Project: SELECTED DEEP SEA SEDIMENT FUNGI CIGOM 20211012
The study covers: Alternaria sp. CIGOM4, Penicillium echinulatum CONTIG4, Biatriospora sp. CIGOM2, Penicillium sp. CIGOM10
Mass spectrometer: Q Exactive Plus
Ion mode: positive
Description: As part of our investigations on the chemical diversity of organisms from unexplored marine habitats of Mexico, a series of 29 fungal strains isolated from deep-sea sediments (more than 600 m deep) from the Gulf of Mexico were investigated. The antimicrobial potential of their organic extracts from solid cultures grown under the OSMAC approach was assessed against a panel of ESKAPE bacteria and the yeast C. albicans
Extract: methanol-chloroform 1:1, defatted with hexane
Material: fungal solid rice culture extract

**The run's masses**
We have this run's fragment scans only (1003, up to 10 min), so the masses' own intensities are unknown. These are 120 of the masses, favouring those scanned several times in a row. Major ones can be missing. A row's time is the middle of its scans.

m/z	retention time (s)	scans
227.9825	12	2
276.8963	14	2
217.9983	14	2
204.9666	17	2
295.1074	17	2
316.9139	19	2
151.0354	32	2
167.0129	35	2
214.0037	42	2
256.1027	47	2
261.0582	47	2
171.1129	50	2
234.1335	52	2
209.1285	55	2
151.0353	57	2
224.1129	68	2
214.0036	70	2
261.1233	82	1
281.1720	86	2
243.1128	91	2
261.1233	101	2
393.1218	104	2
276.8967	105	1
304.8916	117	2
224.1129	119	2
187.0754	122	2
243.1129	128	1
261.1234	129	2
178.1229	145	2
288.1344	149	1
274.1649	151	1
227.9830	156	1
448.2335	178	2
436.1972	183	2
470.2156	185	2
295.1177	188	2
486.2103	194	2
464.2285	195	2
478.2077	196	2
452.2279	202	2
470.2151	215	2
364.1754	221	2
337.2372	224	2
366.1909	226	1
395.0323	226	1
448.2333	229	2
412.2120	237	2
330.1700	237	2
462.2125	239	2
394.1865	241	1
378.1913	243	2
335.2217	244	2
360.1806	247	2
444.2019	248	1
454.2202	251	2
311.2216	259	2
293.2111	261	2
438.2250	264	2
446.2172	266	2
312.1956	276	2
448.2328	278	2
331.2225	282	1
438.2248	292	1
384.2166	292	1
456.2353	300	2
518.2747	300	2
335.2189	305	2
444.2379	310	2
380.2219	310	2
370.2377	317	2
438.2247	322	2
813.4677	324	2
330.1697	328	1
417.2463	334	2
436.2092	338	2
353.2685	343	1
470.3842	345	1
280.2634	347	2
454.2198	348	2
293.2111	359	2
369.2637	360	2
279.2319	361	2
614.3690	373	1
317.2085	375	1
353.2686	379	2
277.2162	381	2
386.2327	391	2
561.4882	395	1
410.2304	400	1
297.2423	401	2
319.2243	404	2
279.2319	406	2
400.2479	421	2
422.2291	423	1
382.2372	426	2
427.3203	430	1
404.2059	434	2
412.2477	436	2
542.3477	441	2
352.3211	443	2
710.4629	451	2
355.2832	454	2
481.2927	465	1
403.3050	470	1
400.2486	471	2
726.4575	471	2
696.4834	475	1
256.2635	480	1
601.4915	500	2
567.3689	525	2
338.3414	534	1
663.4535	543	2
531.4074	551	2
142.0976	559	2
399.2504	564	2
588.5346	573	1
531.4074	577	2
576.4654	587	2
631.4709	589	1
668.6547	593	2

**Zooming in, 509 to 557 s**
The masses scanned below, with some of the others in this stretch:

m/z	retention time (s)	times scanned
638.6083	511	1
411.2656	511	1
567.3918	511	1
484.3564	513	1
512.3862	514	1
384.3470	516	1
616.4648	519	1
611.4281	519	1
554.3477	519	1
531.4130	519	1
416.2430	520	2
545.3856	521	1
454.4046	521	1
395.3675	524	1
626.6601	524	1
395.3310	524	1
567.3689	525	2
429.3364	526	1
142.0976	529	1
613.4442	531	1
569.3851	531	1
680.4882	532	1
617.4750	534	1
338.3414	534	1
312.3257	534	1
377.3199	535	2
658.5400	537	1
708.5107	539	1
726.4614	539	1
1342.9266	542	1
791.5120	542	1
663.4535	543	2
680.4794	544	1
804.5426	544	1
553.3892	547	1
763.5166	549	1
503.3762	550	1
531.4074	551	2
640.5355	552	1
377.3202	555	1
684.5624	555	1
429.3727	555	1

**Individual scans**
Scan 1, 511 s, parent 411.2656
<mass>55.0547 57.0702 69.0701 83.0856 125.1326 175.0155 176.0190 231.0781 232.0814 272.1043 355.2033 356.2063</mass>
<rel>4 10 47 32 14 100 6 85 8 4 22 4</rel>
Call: Precursor loses C4H8 to 355.2033. Small ions: 125.1326 C9H17+, 83.0856 C6H11+, 69.0701 C5H9+, 57.0702 C4H9+. Formula candidates: C23H40O4P+, score 0.30.

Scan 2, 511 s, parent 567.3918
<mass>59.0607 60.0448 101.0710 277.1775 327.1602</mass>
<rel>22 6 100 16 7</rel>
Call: Small ions: 101.0710 C4H9N2O+, 60.0448 C2H6NO+, 59.0607 C2H7N2+.

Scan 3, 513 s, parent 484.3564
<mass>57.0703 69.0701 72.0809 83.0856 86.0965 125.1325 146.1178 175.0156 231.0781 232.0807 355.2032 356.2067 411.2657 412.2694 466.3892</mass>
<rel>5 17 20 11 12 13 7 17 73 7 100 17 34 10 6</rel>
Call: Small ions: 125.1325 C9H17+, 86.0965 C5H12N+, 83.0856 C6H11+, 72.0809 C4H10N+, 69.0701 C5H9+.

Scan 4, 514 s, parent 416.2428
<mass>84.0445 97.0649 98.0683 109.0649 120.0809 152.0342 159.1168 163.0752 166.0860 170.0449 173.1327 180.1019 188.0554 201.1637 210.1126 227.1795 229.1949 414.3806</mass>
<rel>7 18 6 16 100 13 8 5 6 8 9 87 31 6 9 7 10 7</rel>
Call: Fragment formulas: 188.0554 C7H10NO5+, 180.1019 C10H14NO2+, 152.0342 C7H6NO3+, 120.0809 C8H10N+, 109.0649 C7H9O+, 97.0649 C6H9O+. Ion formula C24H34NO5+; adduct and structure open.

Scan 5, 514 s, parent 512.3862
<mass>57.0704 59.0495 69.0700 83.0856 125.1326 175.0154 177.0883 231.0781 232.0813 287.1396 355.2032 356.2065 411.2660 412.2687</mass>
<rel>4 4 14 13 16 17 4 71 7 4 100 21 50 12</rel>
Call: Small ions: 125.1326 C9H17+, 83.0856 C6H11+, 69.0700 C5H9+. Formula candidates: C29H55NO4P+, score 0.39.

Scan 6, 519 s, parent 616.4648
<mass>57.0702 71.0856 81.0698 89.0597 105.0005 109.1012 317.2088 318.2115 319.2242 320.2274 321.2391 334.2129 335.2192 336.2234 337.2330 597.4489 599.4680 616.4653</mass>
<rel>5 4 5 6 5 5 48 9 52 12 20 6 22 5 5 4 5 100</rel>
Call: Small ions: 109.1012 C8H13+, 89.0597 C4H9O2+, 81.0698 C6H9+, 71.0856 C5H11+, 57.0702 C4H9+.

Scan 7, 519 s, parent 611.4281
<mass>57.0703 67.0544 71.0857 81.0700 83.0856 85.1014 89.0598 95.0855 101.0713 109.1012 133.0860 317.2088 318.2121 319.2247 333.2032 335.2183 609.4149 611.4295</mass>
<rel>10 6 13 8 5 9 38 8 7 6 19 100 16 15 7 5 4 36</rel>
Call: Small ions: 133.0860 C6H13O3+, 89.0598 C4H9O2+, 85.1014 C6H13+, 71.0857 C5H11+, 57.0703 C4H9+. Often a marker: 133.0860 (polyethylene glycol unit), 89.0598 (polyethylene glycol unit); isomers are possible.

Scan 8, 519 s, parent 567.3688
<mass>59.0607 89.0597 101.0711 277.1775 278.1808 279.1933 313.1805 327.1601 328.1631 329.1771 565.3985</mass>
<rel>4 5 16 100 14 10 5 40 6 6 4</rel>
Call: Small ions: 101.0711 C4H9N2O+, 89.0597 C4H9O2+.

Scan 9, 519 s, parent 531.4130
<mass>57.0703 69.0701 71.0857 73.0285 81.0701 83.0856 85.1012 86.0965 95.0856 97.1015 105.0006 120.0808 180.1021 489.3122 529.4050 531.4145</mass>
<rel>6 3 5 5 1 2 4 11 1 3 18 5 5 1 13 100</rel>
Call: Small ions: 120.0808 C8H10N+, 86.0965 C5H12N+, 73.0285 C3H5O2+, 71.0857 C5H11+, 57.0703 C4H9+. Often a marker: 120.0808 (phenylalanine immonium), 86.0965 (leucine or isoleucine immonium); isomers are possible.

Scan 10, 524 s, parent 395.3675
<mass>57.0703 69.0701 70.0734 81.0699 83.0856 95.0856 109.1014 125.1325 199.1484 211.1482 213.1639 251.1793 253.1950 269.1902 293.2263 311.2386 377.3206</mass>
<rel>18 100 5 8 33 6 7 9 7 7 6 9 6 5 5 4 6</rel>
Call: Assigned product ions: 83.0856 C6H11+, 69.0701 C5H9+. Ion C29H47+, likely [M+H-2H2O]+ of C29H50O2; structure open. Class: Steroids and steroid derivatives.

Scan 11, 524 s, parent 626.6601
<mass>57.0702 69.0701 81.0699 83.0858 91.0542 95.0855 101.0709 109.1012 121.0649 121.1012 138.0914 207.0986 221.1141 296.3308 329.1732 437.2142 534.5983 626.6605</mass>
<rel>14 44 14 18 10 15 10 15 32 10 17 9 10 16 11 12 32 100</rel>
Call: Fragments: 534.5983 C37H76N+, 83.0858 C6H11+, 69.0701 C5H9+. Tentative composition C44H84N+.
Candidates for C44H85NO [M+H-H2O]+, with the chance of each:
N-[(Z)-docos-13-enyl]docos-13-enamide, CCCCCCCCC=CCCCCCCCCCCCCNC(=O)CCCCCCCCCCCC=CCCCCCCCC, p=0.14
other, p=0.86

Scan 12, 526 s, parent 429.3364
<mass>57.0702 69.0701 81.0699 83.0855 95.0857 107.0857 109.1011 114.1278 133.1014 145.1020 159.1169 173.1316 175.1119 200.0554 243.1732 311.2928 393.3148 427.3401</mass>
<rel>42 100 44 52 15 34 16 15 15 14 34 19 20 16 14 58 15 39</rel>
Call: Precursor loses 2 H2O to 393.3148. Peaks explained: 83.0855 C6H11+, 81.0699 C6H9+, 69.0701 C5H9+, 57.0702 C4H9+. Tentatively Ergosterol peroxide, CC(C)C(C)C=CC(C)C1CCC2C1(C)CCC1C23C=CC2(CC(O)CCC12C)OO3 (C28H44O3, [M+H]+).
Candidates for C28H44O3 [M+H]+, with the chance of each:
Ergosterol peroxide, CC(C)C(C)C=CC(C)C1CCC2C1(C)CCC1C23C=CC2(CC(O)CCC12C)OO3, p=0.52
CC(C)C(C)C=CC(C)C1CCC2C3C4=CC5(CC(O)CCC5(C)C3CCC12C)OO4, p=0.14
3beta,5alpha-dihydroxyergosta-7,22-dien-6-one, CC(C)C(C)C=CC(C)C1CCC2C3=CC(=O)C4(O)CC(O)CCC4(C)C3CCC21C, p=0.10
Sarocladione, CC1=CCCC2(C)C(CCC2C(C)C=CC(C)C(C)C)C(=O)C2CC(=O)CC(CC1)O2, p=0.06
CC(C)C(C)C=CC(C)C1CCC2(C)C1CCC1C3(C)CCC(O)CC34C=CC12OO4, p=0.04
other, p=0.14

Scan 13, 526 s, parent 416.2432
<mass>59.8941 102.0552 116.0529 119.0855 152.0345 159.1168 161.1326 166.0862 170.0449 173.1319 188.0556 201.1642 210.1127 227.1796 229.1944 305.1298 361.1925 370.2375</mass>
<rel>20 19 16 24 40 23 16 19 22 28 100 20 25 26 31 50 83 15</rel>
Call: Ion C24H34NO5+, likely [M+H]+ of C24H33NO5; structure open.

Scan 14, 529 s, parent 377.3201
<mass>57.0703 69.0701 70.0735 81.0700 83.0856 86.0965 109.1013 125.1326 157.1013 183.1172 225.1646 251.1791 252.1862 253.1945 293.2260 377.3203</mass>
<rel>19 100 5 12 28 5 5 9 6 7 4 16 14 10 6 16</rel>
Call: Assigned ions: 83.0856 C6H11+, 69.0701 C5H9+. Ion formula C28H41+; adduct and structure open.

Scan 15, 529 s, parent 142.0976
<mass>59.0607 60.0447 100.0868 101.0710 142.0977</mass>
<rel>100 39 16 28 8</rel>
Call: Assigned product ions: 101.0710 C4H9N2O+, 100.0868 C4H10N3+, 60.0447 C2H6NO+, 59.0607 C2H7N2+. Ion C6H12N3O+, likely [M+H]+ of C6H11N3O; structure open.

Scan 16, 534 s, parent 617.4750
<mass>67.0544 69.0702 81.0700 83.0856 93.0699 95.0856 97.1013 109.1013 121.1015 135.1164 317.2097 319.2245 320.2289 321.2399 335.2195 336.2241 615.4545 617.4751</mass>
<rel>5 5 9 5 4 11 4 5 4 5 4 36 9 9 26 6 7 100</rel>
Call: Small ions: 109.1013 C8H13+, 95.0856 C7H11+, 83.0856 C6H11+, 81.0700 C6H9+, 67.0544 C5H7+. Formula candidates: C36H66NaO6+, score 0.08.

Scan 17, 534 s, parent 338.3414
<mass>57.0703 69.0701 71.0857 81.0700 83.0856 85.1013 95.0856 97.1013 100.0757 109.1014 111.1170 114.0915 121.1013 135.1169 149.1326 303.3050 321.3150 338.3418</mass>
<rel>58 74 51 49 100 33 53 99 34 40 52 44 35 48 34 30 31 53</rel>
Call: Precursor loses NH3 to 321.3150, H2O + NH3 to 303.3050. Peaks explained: 97.1013 C7H13+, 83.0856 C6H11+, 69.0701 C5H9+, 57.0703 C4H9+. Ion C22H44NO+, likely [M+H]+ of C22H43NO; structure open.

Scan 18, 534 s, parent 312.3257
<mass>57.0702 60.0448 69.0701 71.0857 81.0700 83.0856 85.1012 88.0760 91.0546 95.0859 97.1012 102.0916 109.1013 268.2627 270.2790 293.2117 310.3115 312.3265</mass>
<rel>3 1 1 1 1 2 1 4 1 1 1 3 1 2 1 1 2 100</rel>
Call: Ion C20H42NO+, likely [M+H]+ of C20H41NO; structure open.
Candidates for C20H41NO [M+H]+, with the chance of each:
Icosanamide, CCCCCCCCCCCCCCCCCCCC(N)=O, p=0.16
other, p=0.84

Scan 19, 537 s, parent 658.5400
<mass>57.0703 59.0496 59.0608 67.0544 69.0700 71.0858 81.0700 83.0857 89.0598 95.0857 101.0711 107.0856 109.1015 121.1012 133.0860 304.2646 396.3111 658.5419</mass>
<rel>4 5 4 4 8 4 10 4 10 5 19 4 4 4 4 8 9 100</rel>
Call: Tentative composition C39H73NNaO5+. This ion alone may not settle the call.

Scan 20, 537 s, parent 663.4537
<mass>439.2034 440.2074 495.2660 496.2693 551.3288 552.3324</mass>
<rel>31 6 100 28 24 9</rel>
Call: Fragments: 551.3288 C34H48O4P+, 495.2660 C30H40O4P+, 439.2034 C26H32O4P+. Likely Tris(2,4-di-tert-butylphenyl)phosphate, CC(C)(C)c1ccc(OP(=O)(Oc2ccc(C(C)(C)C)cc2C(C)(C)C)Oc2ccc(C(C)(C)C)cc2C(C)(C)C)c(C(C)(C)C)c1 (C42H63O4P, [M+H]+). Class: Organic phosphoric acids and derivatives.
Candidates for C42H63O4P [M+H]+, with the chance of each:
Tris(2,4-di-tert-butylphenyl)phosphate, CC(C)(C)c1ccc(OP(=O)(Oc2ccc(C(C)(C)C)cc2C(C)(C)C)Oc2ccc(C(C)(C)C)cc2C(C)(C)C)c(C(C)(C)C)c1, p=0.83
other, p=0.17

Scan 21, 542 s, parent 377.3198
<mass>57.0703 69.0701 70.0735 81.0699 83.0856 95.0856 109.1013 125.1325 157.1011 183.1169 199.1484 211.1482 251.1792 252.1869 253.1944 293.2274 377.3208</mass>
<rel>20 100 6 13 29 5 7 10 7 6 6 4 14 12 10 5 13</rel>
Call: Assigned product ions: 251.1792 C19H23+, 83.0856 C6H11+, 69.0701 C5H9+, 57.0703 C4H9+. Ion formula C28H41+; adduct and structure open.

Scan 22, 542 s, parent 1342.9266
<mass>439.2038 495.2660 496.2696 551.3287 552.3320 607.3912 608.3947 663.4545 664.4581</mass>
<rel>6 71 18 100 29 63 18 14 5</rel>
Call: Comes out with scan 20, and together they fit one molecule, C42H63O4P, as [M+H]+ there and [2M+NH4]+ here. So this ion is probably C84H130NO8P2+.

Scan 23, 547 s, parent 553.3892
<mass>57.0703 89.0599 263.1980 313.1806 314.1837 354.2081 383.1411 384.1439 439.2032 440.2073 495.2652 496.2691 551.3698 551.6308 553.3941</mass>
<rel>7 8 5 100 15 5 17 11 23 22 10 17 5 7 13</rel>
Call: Ion formula C30H58NaO5S+; adduct and structure open. This ion alone may not settle the call.

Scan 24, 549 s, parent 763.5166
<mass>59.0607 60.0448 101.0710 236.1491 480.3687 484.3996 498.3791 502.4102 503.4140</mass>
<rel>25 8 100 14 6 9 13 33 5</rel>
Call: Small ions: 101.0710 C4H9N2O+, 60.0448 C2H6NO+, 59.0607 C2H7N2+.

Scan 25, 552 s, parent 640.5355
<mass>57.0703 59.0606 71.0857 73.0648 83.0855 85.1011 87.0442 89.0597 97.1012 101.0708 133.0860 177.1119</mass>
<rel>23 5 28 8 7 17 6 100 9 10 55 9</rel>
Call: Peaks explained: 97.1012 C7H13+, 85.1011 C6H13+, 71.0857 C5H11+, 57.0703 C4H9+. [M+NH4]+ of C34H70O9; a weak lead is CCCCCCCCCCCCCCCCCCOCCOCCOCCOCCOCCOCCOCCOCCO or something close to it. Class: Organooxygen compounds.

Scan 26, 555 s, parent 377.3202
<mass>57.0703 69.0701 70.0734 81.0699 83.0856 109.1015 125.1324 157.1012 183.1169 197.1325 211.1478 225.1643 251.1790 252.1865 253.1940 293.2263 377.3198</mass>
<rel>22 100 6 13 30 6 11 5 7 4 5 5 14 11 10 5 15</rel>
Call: Peaks explained: 83.0856 C6H11+, 69.0701 C5H9+, 57.0703 C4H9+. Ion formula C28H41+; adduct and structure open.

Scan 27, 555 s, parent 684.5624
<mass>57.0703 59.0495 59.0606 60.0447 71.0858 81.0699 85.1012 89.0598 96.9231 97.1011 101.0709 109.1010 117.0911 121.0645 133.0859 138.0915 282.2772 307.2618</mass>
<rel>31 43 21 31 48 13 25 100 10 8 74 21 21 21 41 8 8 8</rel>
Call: Assigned ions: 121.0645 C8H9O+, 117.0911 C6H13O2+, 85.1012 C6H13+, 71.0858 C5H11+, 59.0495 C3H7O+, 57.0703 C4H9+. Ion formula C36H78NO10+; adduct and structure open.

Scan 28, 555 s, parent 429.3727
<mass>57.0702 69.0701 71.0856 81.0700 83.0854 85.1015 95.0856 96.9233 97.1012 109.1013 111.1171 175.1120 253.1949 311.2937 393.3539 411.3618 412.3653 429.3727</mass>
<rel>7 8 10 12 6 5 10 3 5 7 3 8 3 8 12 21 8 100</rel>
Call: Precursor loses H2O to 411.3618. Ion C29H49O2+, likely [M+H]+ of C29H48O2; structure open.
Candidates for C29H48O2 [M+H]+, with the chance of each:
CCC(CCC(C)C1CCC2C3C(=O)C=C4CC(O)CCC4(C)C3CCC12C)C(C)C, p=0.22
6alpha-hydroxystigmast-4-en-3-one, CCC(CCC(C)C1CCC2C3CC(O)C4=CC(=O)CCC4(C)C3CCC12C)C(C)C, p=0.10
CCC(CCC(C)C1CCC2C3C(C=O)=C4CC(O)CCC4(C)C3CCC12C)C(C)C, p=0.05
other, p=0.63

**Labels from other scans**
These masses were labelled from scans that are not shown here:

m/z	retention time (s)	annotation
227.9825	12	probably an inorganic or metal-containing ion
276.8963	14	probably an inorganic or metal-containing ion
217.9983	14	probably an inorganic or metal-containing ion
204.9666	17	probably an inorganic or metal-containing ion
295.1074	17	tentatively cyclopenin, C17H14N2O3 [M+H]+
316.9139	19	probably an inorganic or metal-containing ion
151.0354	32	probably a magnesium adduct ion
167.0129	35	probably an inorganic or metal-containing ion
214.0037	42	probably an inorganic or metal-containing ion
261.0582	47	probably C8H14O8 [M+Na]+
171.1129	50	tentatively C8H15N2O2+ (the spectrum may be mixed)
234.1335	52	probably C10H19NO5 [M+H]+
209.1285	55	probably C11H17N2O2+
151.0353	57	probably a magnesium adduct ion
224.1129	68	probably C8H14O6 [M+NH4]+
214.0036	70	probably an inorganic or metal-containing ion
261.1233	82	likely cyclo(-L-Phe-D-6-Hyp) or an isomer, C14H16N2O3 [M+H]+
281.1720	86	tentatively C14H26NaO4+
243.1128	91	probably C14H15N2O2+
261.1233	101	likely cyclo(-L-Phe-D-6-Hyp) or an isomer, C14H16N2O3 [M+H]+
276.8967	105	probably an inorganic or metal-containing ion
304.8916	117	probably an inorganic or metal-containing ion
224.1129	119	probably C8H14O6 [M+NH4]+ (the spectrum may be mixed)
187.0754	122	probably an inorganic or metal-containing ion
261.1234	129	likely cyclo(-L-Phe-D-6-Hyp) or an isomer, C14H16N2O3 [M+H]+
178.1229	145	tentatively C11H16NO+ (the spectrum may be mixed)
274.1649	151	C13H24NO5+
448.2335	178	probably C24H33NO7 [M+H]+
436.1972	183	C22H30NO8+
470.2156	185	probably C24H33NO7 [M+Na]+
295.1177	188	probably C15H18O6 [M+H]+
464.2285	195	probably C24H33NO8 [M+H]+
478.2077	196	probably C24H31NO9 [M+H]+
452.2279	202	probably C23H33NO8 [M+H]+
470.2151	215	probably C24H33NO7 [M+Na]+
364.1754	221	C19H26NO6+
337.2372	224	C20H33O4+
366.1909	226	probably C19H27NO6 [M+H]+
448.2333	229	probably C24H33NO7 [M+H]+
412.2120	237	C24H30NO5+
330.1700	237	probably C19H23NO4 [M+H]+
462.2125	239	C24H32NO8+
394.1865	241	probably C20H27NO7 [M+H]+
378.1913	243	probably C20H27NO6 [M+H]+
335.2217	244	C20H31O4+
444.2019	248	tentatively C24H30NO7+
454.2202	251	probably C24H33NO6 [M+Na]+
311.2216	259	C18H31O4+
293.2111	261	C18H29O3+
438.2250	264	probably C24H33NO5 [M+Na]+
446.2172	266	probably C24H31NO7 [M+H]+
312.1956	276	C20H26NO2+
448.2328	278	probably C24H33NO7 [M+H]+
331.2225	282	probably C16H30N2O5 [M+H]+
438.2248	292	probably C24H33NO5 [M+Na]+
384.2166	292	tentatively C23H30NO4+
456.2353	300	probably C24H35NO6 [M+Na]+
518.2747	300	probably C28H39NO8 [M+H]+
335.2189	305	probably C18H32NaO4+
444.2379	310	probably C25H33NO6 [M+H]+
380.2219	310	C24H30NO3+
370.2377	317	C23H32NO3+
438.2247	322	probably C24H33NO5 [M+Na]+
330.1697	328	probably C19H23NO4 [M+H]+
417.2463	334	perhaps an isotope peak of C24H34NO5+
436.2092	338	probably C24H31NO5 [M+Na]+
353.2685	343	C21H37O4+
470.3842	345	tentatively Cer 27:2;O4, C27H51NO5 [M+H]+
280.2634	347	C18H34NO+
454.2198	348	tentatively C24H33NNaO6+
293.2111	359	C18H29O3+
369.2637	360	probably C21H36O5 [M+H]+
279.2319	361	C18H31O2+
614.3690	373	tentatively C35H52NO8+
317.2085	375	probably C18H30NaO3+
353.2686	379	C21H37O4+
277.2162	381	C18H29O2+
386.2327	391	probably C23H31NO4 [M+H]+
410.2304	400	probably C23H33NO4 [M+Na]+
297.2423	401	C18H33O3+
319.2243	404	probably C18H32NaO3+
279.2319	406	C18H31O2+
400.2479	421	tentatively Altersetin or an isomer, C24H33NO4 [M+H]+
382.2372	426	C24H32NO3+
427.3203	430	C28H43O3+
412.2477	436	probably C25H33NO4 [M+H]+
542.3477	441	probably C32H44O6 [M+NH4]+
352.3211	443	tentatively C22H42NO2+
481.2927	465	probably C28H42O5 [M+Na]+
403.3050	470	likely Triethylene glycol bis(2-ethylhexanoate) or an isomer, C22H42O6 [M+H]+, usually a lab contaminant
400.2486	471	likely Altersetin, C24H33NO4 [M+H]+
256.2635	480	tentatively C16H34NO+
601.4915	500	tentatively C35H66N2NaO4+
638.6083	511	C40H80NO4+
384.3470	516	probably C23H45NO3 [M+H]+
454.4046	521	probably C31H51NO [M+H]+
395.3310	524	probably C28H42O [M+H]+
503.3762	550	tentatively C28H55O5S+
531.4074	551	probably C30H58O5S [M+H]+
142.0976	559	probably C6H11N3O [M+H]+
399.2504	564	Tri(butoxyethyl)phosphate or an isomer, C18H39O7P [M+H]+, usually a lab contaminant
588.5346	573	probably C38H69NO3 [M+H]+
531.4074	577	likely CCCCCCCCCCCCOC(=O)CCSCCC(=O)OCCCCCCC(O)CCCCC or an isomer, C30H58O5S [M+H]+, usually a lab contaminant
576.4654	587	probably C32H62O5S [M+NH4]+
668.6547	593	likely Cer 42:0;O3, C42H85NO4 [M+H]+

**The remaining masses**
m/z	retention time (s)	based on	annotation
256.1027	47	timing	probably [M+NH4]+ of the molecule that gives 261.0582 (C8H14O8)
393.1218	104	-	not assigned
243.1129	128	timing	probably [M+H-H2O]+ of the molecule that gives 261.1234 (likely cyclo(-L-Phe-D-6-Hyp) or an isomer)
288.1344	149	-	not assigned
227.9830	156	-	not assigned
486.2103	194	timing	probably [M+Na]+ of the molecule that gives 464.2285 (C24H33NO8)
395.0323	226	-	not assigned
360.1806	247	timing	probably [M+H-H2O]+ of the molecule that gives 378.1913 (C20H27NO6)
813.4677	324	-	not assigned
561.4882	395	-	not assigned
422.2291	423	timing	probably [M+Na]+ of the molecule that gives 400.2479 (tentatively Altersetin or an isomer)
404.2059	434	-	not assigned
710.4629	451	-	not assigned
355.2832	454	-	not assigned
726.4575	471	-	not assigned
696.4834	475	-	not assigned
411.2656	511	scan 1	not assigned
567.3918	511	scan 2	not assigned
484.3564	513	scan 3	not assigned
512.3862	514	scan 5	not assigned
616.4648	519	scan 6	not assigned
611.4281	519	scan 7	not assigned
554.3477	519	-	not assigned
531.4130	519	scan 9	not assigned
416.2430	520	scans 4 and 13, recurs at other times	probably C24H33NO5 [M+H]+ (perhaps background, or a peak's tail)
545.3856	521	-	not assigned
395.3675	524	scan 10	probably C29H50O2 [M+H-2H2O]+
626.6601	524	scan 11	tentatively C44H84N+
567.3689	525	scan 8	not assigned
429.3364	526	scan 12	tentatively Ergosterol peroxide, C28H44O3 [M+H]+
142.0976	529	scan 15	probably C6H11N3O [M+H]+
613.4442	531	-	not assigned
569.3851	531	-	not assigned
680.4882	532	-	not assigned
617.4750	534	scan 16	not assigned
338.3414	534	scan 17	probably C22H43NO [M+H]+
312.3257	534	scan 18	probably C20H41NO [M+H]+
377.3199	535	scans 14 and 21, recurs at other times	C28H41+ (perhaps background, or a peak's tail)
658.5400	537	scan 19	tentatively C39H73NNaO5+
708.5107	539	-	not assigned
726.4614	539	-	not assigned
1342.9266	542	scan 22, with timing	probably [2M+NH4]+ of the molecule that gives 663.4535 (likely Tris(2,4-di-tert-butylphenyl)phosphate), usually a lab contaminant
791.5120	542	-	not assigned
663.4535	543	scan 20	likely Tris(2,4-di-tert-butylphenyl)phosphate, C42H63O4P [M+H]+, usually a lab contaminant
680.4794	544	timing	probably [M+NH4]+ of the molecule that gives 663.4535 (likely Tris(2,4-di-tert-butylphenyl)phosphate), usually a lab contaminant
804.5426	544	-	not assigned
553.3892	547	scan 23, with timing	probably [M+Na]+ of the molecule that gives 531.4074 (C30H58O5S)
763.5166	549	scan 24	not assigned
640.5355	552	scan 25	tentatively CCCCCCCCCCCCCCCCCCOCCOCCOCCOCCOCCOCCOCCOCCO or an isomer, C34H70O9 [M+NH4]+, usually a lab contaminant
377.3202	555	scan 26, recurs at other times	C28H41+ (perhaps background, or a peak's tail)
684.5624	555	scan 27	C36H78NO10+
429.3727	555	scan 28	probably C29H48O2 [M+H]+
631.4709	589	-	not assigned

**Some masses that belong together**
- At 47 s, 2 masses probably come from one molecule, C8H14O8: 261.0582 [M+Na]+ and 256.1027 [M+NH4]+.
- At 129 s, 2 masses probably come from one molecule, likely cyclo(-L-Phe-D-6-Hyp) or an isomer (C14H16N2O3): 261.1234 [M+H]+ and 243.1129 [M+H-H2O]+.
- At 195 s, 2 masses probably come from one molecule, C24H33NO8: 464.2285 [M+H]+ and 486.2103 [M+Na]+.
- At 243 s, 2 masses probably come from one molecule, C20H27NO6: 378.1913 [M+H]+ and 360.1806 [M+H-H2O]+.
- At 421 s, 2 masses probably come from one molecule, tentatively Altersetin or an isomer (C24H33NO4): 400.2479 [M+H]+ and 422.2291 [M+Na]+.
- At 543 s, 3 masses probably come from one molecule, likely Tris(2,4-di-tert-butylphenyl)phosphate (C42H63O4P), usually a lab contaminant: 663.4535 [M+H]+, 680.4794 [M+NH4]+ and 1342.9266 [2M+NH4]+.
- At 551 s, 2 masses probably come from one molecule, C30H58O5S: 531.4074 [M+H]+ and 553.3892 [M+Na]+.